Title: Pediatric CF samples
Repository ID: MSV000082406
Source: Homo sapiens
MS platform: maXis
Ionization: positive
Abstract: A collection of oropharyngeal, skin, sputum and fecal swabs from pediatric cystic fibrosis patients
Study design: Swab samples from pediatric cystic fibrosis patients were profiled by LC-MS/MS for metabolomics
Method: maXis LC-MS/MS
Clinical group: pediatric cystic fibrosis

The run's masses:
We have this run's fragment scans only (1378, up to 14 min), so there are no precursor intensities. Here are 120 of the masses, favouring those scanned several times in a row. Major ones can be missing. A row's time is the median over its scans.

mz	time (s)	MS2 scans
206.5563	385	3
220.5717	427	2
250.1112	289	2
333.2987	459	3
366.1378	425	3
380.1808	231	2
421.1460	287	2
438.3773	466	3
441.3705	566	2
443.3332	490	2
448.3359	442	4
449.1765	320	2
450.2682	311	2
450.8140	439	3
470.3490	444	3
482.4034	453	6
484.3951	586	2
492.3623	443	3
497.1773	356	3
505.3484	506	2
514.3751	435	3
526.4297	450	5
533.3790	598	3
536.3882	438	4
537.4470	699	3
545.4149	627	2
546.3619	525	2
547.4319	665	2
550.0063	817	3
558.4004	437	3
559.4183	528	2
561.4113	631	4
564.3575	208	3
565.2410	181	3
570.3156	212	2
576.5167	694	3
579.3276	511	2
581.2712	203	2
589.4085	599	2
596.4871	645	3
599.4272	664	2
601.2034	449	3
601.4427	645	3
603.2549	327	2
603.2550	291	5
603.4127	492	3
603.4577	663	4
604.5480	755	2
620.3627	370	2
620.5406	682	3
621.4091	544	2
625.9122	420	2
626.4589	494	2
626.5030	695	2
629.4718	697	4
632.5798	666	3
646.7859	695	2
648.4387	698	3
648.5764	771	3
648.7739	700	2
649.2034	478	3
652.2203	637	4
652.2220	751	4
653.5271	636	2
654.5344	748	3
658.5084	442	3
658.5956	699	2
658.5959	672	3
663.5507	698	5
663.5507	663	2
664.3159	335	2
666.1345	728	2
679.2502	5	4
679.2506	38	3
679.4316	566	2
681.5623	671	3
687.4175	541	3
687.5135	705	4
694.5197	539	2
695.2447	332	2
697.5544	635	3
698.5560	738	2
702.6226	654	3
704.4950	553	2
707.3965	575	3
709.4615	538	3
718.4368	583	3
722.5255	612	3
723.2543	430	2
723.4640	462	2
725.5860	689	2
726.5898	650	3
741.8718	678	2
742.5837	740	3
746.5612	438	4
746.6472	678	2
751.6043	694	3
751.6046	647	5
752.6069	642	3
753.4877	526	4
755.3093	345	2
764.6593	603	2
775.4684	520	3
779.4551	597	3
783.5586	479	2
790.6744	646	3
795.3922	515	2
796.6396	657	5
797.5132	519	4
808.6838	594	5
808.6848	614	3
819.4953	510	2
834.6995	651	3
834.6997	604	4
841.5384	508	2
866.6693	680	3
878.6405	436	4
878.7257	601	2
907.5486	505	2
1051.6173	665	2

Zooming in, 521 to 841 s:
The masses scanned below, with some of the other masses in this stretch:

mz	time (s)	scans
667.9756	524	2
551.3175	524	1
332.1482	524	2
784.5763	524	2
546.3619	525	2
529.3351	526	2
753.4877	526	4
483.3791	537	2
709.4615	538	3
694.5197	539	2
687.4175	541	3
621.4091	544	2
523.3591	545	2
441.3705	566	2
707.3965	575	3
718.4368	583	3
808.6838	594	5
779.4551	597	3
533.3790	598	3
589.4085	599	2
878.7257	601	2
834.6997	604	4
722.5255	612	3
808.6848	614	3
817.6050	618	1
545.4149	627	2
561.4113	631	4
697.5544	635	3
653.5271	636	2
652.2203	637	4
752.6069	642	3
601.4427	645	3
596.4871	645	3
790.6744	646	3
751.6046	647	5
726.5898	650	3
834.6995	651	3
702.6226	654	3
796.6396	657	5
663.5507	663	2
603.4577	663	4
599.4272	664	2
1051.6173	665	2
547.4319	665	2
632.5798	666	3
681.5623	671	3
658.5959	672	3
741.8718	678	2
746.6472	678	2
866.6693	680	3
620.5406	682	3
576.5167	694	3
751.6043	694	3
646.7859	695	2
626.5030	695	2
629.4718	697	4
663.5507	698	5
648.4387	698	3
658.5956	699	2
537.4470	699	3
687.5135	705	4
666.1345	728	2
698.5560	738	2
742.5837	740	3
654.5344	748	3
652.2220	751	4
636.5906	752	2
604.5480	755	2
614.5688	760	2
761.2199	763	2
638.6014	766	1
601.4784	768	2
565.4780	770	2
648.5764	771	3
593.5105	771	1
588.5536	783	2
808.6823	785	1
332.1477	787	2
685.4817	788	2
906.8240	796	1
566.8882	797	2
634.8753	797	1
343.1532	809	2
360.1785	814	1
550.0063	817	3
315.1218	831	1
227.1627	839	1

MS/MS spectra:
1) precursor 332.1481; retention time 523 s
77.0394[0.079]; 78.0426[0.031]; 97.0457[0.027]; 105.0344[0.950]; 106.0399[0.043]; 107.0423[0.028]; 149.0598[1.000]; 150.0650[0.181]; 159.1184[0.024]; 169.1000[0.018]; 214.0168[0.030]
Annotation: Ion formula C18H22NO5+; adduct and structure open. This ion alone may not settle the call.

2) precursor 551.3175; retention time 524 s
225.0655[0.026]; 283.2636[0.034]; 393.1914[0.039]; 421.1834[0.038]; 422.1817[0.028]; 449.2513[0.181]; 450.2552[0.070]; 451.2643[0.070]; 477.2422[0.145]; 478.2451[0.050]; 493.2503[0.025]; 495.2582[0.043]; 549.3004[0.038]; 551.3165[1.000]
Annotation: Likely formula C28H48O9 ([M+Na]+, ion C28H48NaO9+). This ion alone may not settle the call.
Peak formulas, by exact mass: 283.2636 C18H35O2+; 421.1834 C20H30NaO8+; 451.2643 C23H40NaO7+; 477.2422 C24H38NaO8+ (C4H10O lost); 551.3165 precursor

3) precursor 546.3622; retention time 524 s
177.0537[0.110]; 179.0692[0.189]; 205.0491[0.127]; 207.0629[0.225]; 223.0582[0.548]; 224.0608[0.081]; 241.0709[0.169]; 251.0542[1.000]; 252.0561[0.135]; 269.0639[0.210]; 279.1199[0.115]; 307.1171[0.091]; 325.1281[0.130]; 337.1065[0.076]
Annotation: Comes out with scan 2, and together they fit one molecule, C28H48O9, as [M+Na]+ there and [M+NH4]+ here. The ion is then C28H52NO9+.
Peak formulas, by exact mass: 177.0537 C10H9O3+; 179.0692 C10H11O3+; 205.0491 C11H9O4+; 241.0709 C11H13O6+; 251.0542 C12H11O6+; 269.0639 C12H13O7+

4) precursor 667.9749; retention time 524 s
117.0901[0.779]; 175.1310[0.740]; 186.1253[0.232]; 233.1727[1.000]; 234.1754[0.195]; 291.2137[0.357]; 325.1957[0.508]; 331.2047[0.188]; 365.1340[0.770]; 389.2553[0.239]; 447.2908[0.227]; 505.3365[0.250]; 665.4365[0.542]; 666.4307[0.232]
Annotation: No confident match or formula.

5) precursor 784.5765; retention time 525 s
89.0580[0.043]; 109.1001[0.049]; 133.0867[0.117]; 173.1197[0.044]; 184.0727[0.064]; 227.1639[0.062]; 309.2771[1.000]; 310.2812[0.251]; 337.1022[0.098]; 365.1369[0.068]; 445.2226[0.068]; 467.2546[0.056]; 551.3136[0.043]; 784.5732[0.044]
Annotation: Likely formula C40H78O13 ([M+NH4]+, ion C40H82NO13+). A better scan would help confirm this.
Possible structures for C40H78O13 [M+NH4]+ (probability): CCCCCCCCC=CCCCCCCCC(=O)OCCOCCOCCOCCOCCOCCOCCOCCOCCOCCOCCO (in silico): 0.13; other: 0.87
Peak formulas, by exact mass: 109.1001 C8H13+; 227.1639 C13H23O3+; 309.2771 C20H37O2+; 784.5732 precursor

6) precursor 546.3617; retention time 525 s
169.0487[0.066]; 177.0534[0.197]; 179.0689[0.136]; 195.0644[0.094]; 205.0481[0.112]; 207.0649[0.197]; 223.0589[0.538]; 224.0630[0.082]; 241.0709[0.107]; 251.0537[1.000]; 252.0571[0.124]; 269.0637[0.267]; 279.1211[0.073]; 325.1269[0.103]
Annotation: Appears at about the same time as scan 2, and the two masses fit one molecule, C28H48O9, as [M+Na]+ there and [M+NH4]+ here. That would make the ion C28H52NO9+.
Peak formulas, by exact mass: 169.0487 C8H9O4+; 177.0534 C10H9O3+; 179.0689 C10H11O3+; 195.0644 C10H11O4+; 205.0481 C11H9O4+; 207.0649 C11H11O4+; 223.0589 C11H11O5+; 241.0709 C11H13O6+; 251.0537 C12H11O6+; 269.0637 C12H13O7+; 279.1211 C15H19O5+

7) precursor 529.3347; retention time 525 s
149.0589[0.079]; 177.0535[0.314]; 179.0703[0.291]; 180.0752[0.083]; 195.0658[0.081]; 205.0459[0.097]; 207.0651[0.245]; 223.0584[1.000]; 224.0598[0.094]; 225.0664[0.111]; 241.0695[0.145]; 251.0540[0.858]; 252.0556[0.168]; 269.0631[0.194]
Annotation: Elutes with scan 2, and the two masses fit one molecule, C28H48O9, as [M+Na]+ there and [M+H]+ here. So this ion is probably C28H49O9+.
Peak formulas, by exact mass: 149.0589 C9H9O2+; 177.0535 C10H9O3+; 179.0703 C10H11O3+; 207.0651 C11H11O4+; 223.0584 C11H11O5+; 241.0695 C11H13O6+; 251.0540 C12H11O6+

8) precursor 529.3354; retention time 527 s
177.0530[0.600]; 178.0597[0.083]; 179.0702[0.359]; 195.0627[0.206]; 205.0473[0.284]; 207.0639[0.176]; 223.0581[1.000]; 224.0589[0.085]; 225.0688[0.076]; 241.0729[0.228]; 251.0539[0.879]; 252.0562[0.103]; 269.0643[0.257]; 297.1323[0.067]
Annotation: Elutes with scan 2, and together they fit one molecule, C28H48O9, as [M+Na]+ there and [M+H]+ here. The ion is then C28H49O9+.

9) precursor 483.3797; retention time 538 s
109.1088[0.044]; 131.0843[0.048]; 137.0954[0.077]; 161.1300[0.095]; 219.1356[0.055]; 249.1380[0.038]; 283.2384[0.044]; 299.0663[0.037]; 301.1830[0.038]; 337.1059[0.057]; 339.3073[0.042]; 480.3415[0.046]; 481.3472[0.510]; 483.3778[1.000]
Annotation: Best ion formula, uncertain: C30H52NaO3+. A better scan would help confirm this.

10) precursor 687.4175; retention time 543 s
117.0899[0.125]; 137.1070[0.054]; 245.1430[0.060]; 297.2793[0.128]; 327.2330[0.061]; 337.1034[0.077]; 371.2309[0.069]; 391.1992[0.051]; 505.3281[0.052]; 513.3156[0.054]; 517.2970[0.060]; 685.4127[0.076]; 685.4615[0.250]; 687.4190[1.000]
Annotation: Fragments with one fitting formula: 137.1070 C8H13N2+.

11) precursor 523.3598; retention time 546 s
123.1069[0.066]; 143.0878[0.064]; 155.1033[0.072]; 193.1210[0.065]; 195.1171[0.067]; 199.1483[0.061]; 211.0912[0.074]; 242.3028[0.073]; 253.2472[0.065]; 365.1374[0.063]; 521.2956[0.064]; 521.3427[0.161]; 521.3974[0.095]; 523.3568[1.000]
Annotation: Unknown.

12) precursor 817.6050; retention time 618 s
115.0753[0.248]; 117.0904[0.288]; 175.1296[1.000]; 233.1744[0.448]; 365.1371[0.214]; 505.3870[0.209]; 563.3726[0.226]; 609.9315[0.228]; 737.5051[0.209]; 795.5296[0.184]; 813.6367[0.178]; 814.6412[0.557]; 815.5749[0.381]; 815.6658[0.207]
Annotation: Fragments with one fitting formula: 115.0753 C6H11O2+.

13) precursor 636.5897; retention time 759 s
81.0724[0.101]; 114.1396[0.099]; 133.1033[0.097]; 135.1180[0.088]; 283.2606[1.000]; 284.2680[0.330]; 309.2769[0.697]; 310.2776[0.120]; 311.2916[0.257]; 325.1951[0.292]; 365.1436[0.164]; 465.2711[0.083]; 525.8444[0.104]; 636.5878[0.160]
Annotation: Best ion formula, uncertain: C40H78NO4+.

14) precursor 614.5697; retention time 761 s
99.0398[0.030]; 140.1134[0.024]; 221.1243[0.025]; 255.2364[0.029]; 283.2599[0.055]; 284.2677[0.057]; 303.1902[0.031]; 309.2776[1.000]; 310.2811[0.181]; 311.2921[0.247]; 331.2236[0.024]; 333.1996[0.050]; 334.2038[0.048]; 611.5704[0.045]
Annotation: Likely formula C37H72O5 ([M+NH4]+, ion C37H76NO5+).
Peak formulas, by exact mass: 309.2776 C20H37O2+; 311.2921 C20H39O2+

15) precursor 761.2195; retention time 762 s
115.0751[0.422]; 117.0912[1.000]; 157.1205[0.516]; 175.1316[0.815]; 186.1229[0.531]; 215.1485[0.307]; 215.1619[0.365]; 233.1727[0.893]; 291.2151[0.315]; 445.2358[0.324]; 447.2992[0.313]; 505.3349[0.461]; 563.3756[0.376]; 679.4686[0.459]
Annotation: Fragments with one fitting formula: 117.0912 C6H13O2+, 115.0751 C6H11O2+.

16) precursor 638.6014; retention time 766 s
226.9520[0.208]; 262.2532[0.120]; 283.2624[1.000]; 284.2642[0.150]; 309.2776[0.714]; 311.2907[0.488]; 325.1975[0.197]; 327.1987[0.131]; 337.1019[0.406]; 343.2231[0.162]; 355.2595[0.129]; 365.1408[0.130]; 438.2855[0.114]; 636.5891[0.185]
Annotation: No annotation.

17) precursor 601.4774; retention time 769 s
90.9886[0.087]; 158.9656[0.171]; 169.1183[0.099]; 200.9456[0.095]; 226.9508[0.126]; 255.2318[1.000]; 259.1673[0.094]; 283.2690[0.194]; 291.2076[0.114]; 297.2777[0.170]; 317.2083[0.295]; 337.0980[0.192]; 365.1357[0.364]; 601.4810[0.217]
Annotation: Best ion formula, uncertain: C38H65O5+. A better scan would help confirm this.

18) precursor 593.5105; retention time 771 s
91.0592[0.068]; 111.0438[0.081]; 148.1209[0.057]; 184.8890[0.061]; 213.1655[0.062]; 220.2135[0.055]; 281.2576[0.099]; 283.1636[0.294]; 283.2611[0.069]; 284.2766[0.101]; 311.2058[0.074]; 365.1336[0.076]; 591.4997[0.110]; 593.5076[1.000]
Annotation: Best ion formula, uncertain: C35H70NaO5+. This ion alone may not settle the call.

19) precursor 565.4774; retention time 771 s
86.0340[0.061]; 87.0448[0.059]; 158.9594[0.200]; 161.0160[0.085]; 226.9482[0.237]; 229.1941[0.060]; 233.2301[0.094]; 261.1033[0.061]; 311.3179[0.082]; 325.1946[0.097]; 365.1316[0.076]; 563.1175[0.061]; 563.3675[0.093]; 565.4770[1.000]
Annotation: Best ion formula, uncertain: C33H66NaO5+. This ion alone may not settle the call.

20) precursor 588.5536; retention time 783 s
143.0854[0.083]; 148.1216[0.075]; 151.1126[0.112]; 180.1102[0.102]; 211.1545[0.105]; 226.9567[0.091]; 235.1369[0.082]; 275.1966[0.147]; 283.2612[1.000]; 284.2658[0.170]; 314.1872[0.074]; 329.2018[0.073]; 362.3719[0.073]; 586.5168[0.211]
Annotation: Likely formula C35H70O5 ([M+NH4]+, ion C35H74NO5+). A better scan would help confirm this.
Possible structures for C35H70O5 [M+NH4]+ (probability): 2-[2-(2-tridecoxyethoxy)ethoxy]ethyl hexadecanoate, CCCCCCCCCCCCCCCC(=O)OCCOCCOCCOCCCCCCCCCCCCC: 0.42; other: 0.58
Peak formulas, by exact mass: 143.0854 C11H11+; 283.2612 C18H35O2+

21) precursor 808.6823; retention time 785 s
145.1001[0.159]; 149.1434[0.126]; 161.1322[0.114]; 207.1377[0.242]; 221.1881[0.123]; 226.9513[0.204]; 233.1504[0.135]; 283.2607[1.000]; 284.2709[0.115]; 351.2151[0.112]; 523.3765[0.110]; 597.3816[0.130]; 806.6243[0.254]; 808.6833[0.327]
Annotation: Fragments with one fitting formula: 161.1322 C12H17+, 145.1001 C11H13+.

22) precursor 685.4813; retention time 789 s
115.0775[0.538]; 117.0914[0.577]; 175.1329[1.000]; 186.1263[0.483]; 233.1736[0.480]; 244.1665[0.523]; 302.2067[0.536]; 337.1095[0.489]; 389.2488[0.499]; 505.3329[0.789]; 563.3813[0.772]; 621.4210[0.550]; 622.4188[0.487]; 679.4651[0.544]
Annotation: Best ion formula, uncertain: C38H70O8P+. This ion alone may not settle the call.

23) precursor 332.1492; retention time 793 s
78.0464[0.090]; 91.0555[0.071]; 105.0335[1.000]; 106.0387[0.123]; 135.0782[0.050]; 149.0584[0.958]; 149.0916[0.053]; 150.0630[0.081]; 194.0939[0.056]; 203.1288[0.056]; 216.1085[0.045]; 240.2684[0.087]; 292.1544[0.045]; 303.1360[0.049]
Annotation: Best ion formula, uncertain: C18H22NO5+. This ion alone may not settle the call.
Peak formulas, by exact mass: 105.0335 C7H5O+; 149.0584 C9H9O2+

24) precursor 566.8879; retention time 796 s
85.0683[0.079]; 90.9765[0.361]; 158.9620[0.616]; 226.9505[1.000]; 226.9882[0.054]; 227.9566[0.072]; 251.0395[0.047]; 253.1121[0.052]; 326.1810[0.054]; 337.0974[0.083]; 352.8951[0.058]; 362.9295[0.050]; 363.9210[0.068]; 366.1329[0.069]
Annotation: Likely salt cluster ion.

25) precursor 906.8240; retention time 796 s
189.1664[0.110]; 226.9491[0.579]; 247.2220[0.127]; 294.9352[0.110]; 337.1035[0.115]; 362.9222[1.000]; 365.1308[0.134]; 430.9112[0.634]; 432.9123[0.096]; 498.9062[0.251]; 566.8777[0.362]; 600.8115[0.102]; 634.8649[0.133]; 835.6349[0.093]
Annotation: Likely salt cluster ion. A better scan would help confirm this.

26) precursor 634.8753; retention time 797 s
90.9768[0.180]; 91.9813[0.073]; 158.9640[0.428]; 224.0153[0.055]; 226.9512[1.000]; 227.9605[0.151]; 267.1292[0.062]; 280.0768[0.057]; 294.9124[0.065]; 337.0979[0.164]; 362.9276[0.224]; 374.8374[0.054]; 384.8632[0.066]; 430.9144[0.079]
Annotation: Likely salt cluster ion.

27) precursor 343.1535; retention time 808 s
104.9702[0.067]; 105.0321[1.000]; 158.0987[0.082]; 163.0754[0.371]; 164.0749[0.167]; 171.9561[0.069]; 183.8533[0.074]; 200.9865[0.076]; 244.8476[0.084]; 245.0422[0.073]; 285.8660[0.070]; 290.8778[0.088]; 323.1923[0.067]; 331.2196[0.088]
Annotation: Ion formula C20H23O5+; adduct and structure open.

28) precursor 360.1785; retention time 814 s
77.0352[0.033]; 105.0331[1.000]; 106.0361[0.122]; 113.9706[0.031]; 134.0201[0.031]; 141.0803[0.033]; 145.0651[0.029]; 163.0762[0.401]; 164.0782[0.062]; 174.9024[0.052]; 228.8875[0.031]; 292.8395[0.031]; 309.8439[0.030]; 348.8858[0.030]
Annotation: Best ion formula, uncertain: C20H26NO5+.
Peak formulas, by exact mass: 105.0331 C7H5O+

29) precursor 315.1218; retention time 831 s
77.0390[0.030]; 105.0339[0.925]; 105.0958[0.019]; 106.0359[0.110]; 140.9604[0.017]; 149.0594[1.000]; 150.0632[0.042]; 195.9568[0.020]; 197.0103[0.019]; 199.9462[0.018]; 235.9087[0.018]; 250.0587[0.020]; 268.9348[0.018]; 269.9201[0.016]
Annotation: Tentatively Diethylene glycol dibenzoate, O=C(OCCOCCOC(=O)c1ccccc1)c1ccccc1 or a related isomer (C18H18O5, [M+H]+). A better scan would help confirm this.
Possible structures for C18H18O5 [M+H]+ (probability): Diethylene glycol dibenzoate, O=C(OCCOCCOC(=O)c1ccccc1)c1ccccc1: 0.27; other: 0.73
Peak formulas, by exact mass: 105.0339 C7H5O+; 149.0594 C9H9O2+

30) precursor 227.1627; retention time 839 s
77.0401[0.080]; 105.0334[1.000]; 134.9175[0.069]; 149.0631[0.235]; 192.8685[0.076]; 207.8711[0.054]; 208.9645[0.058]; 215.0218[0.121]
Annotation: Best ion formula, uncertain: C13H23O3+. A better scan would help confirm this.
Peak formulas, by exact mass: 105.0334 C7H5O+

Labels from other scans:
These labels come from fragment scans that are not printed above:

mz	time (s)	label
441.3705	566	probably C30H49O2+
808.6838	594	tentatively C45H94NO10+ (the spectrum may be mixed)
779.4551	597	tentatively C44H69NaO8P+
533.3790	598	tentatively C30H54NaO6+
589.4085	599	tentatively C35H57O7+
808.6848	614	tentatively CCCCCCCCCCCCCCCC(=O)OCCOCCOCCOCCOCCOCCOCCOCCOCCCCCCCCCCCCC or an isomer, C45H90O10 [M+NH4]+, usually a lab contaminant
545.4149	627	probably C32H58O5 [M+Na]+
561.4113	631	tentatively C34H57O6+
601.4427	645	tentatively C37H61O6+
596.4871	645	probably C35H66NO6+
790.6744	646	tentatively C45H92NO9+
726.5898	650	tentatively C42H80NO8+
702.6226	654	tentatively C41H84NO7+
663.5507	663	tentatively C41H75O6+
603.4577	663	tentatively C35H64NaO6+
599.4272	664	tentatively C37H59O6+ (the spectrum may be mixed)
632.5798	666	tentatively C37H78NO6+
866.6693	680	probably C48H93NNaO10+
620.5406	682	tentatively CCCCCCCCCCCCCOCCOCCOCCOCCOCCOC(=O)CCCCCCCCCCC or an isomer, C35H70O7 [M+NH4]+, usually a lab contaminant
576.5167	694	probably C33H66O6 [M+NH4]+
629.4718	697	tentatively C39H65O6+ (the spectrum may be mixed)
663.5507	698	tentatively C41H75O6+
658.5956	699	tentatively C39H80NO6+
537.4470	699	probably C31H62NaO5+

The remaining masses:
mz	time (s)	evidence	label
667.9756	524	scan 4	unlabelled
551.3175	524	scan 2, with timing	probably [M+Na]+ of the molecule that gives 546.3619 (C28H48O9)
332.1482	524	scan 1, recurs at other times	probably C18H22NO5+ (perhaps background, or a peak's tail)
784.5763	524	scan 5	probably C40H78O13 [M+NH4]+
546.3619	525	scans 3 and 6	probably C28H48O9 [M+NH4]+
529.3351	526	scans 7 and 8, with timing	probably [M+H]+ of the molecule that gives 546.3619 (C28H48O9)
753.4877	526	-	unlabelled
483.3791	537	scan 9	tentatively C30H52NaO3+
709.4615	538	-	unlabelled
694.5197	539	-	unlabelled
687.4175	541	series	probably a PEG-type polymer or detergent, in a series 44.026 Da apart in neutral mass
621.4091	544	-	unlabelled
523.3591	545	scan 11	unlabelled
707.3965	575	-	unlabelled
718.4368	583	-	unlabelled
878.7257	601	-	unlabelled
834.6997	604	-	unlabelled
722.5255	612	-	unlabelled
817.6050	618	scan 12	unlabelled
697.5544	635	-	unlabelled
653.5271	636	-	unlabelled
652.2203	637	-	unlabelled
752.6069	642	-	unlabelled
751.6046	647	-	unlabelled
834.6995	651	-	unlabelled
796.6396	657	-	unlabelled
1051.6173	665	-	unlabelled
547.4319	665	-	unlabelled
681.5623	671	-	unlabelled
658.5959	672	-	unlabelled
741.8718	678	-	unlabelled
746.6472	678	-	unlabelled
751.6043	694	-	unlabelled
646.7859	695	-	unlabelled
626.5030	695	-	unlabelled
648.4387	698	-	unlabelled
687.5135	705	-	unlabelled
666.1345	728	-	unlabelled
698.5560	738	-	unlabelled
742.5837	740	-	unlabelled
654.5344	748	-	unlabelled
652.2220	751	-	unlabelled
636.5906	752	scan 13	tentatively C40H78NO4+
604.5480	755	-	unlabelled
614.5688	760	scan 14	probably C37H72O5 [M+NH4]+
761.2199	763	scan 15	unlabelled
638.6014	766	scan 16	unlabelled
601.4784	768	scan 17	tentatively C38H65O5+
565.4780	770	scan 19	tentatively C33H66NaO5+
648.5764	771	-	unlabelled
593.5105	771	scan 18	tentatively C35H70NaO5+
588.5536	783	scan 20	probably C35H70O5 [M+NH4]+
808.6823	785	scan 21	unlabelled
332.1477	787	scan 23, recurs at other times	tentatively C18H22NO5+ (perhaps background, or a peak's tail)
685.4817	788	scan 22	tentatively C38H70O8P+
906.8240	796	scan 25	probably a salt cluster ion
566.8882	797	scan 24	probably a salt cluster ion
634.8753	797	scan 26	probably a salt cluster ion
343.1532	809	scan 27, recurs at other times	probably C20H23O5+ (perhaps background, or a peak's tail)
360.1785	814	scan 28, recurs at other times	tentatively C20H26NO5+ (perhaps background, or a peak's tail)
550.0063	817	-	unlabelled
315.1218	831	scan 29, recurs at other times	tentatively Diethylene glycol dibenzoate or an isomer, C18H18O5 [M+H]+, usually a lab contaminant (perhaps background, or a peak's tail)
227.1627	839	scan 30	tentatively C13H23O3+

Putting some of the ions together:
- At 525 s, 3 masses probably come from one molecule, C28H48O9: 546.3619 [M+NH4]+, 529.3351 [M+H]+ and 551.3175 [M+Na]+.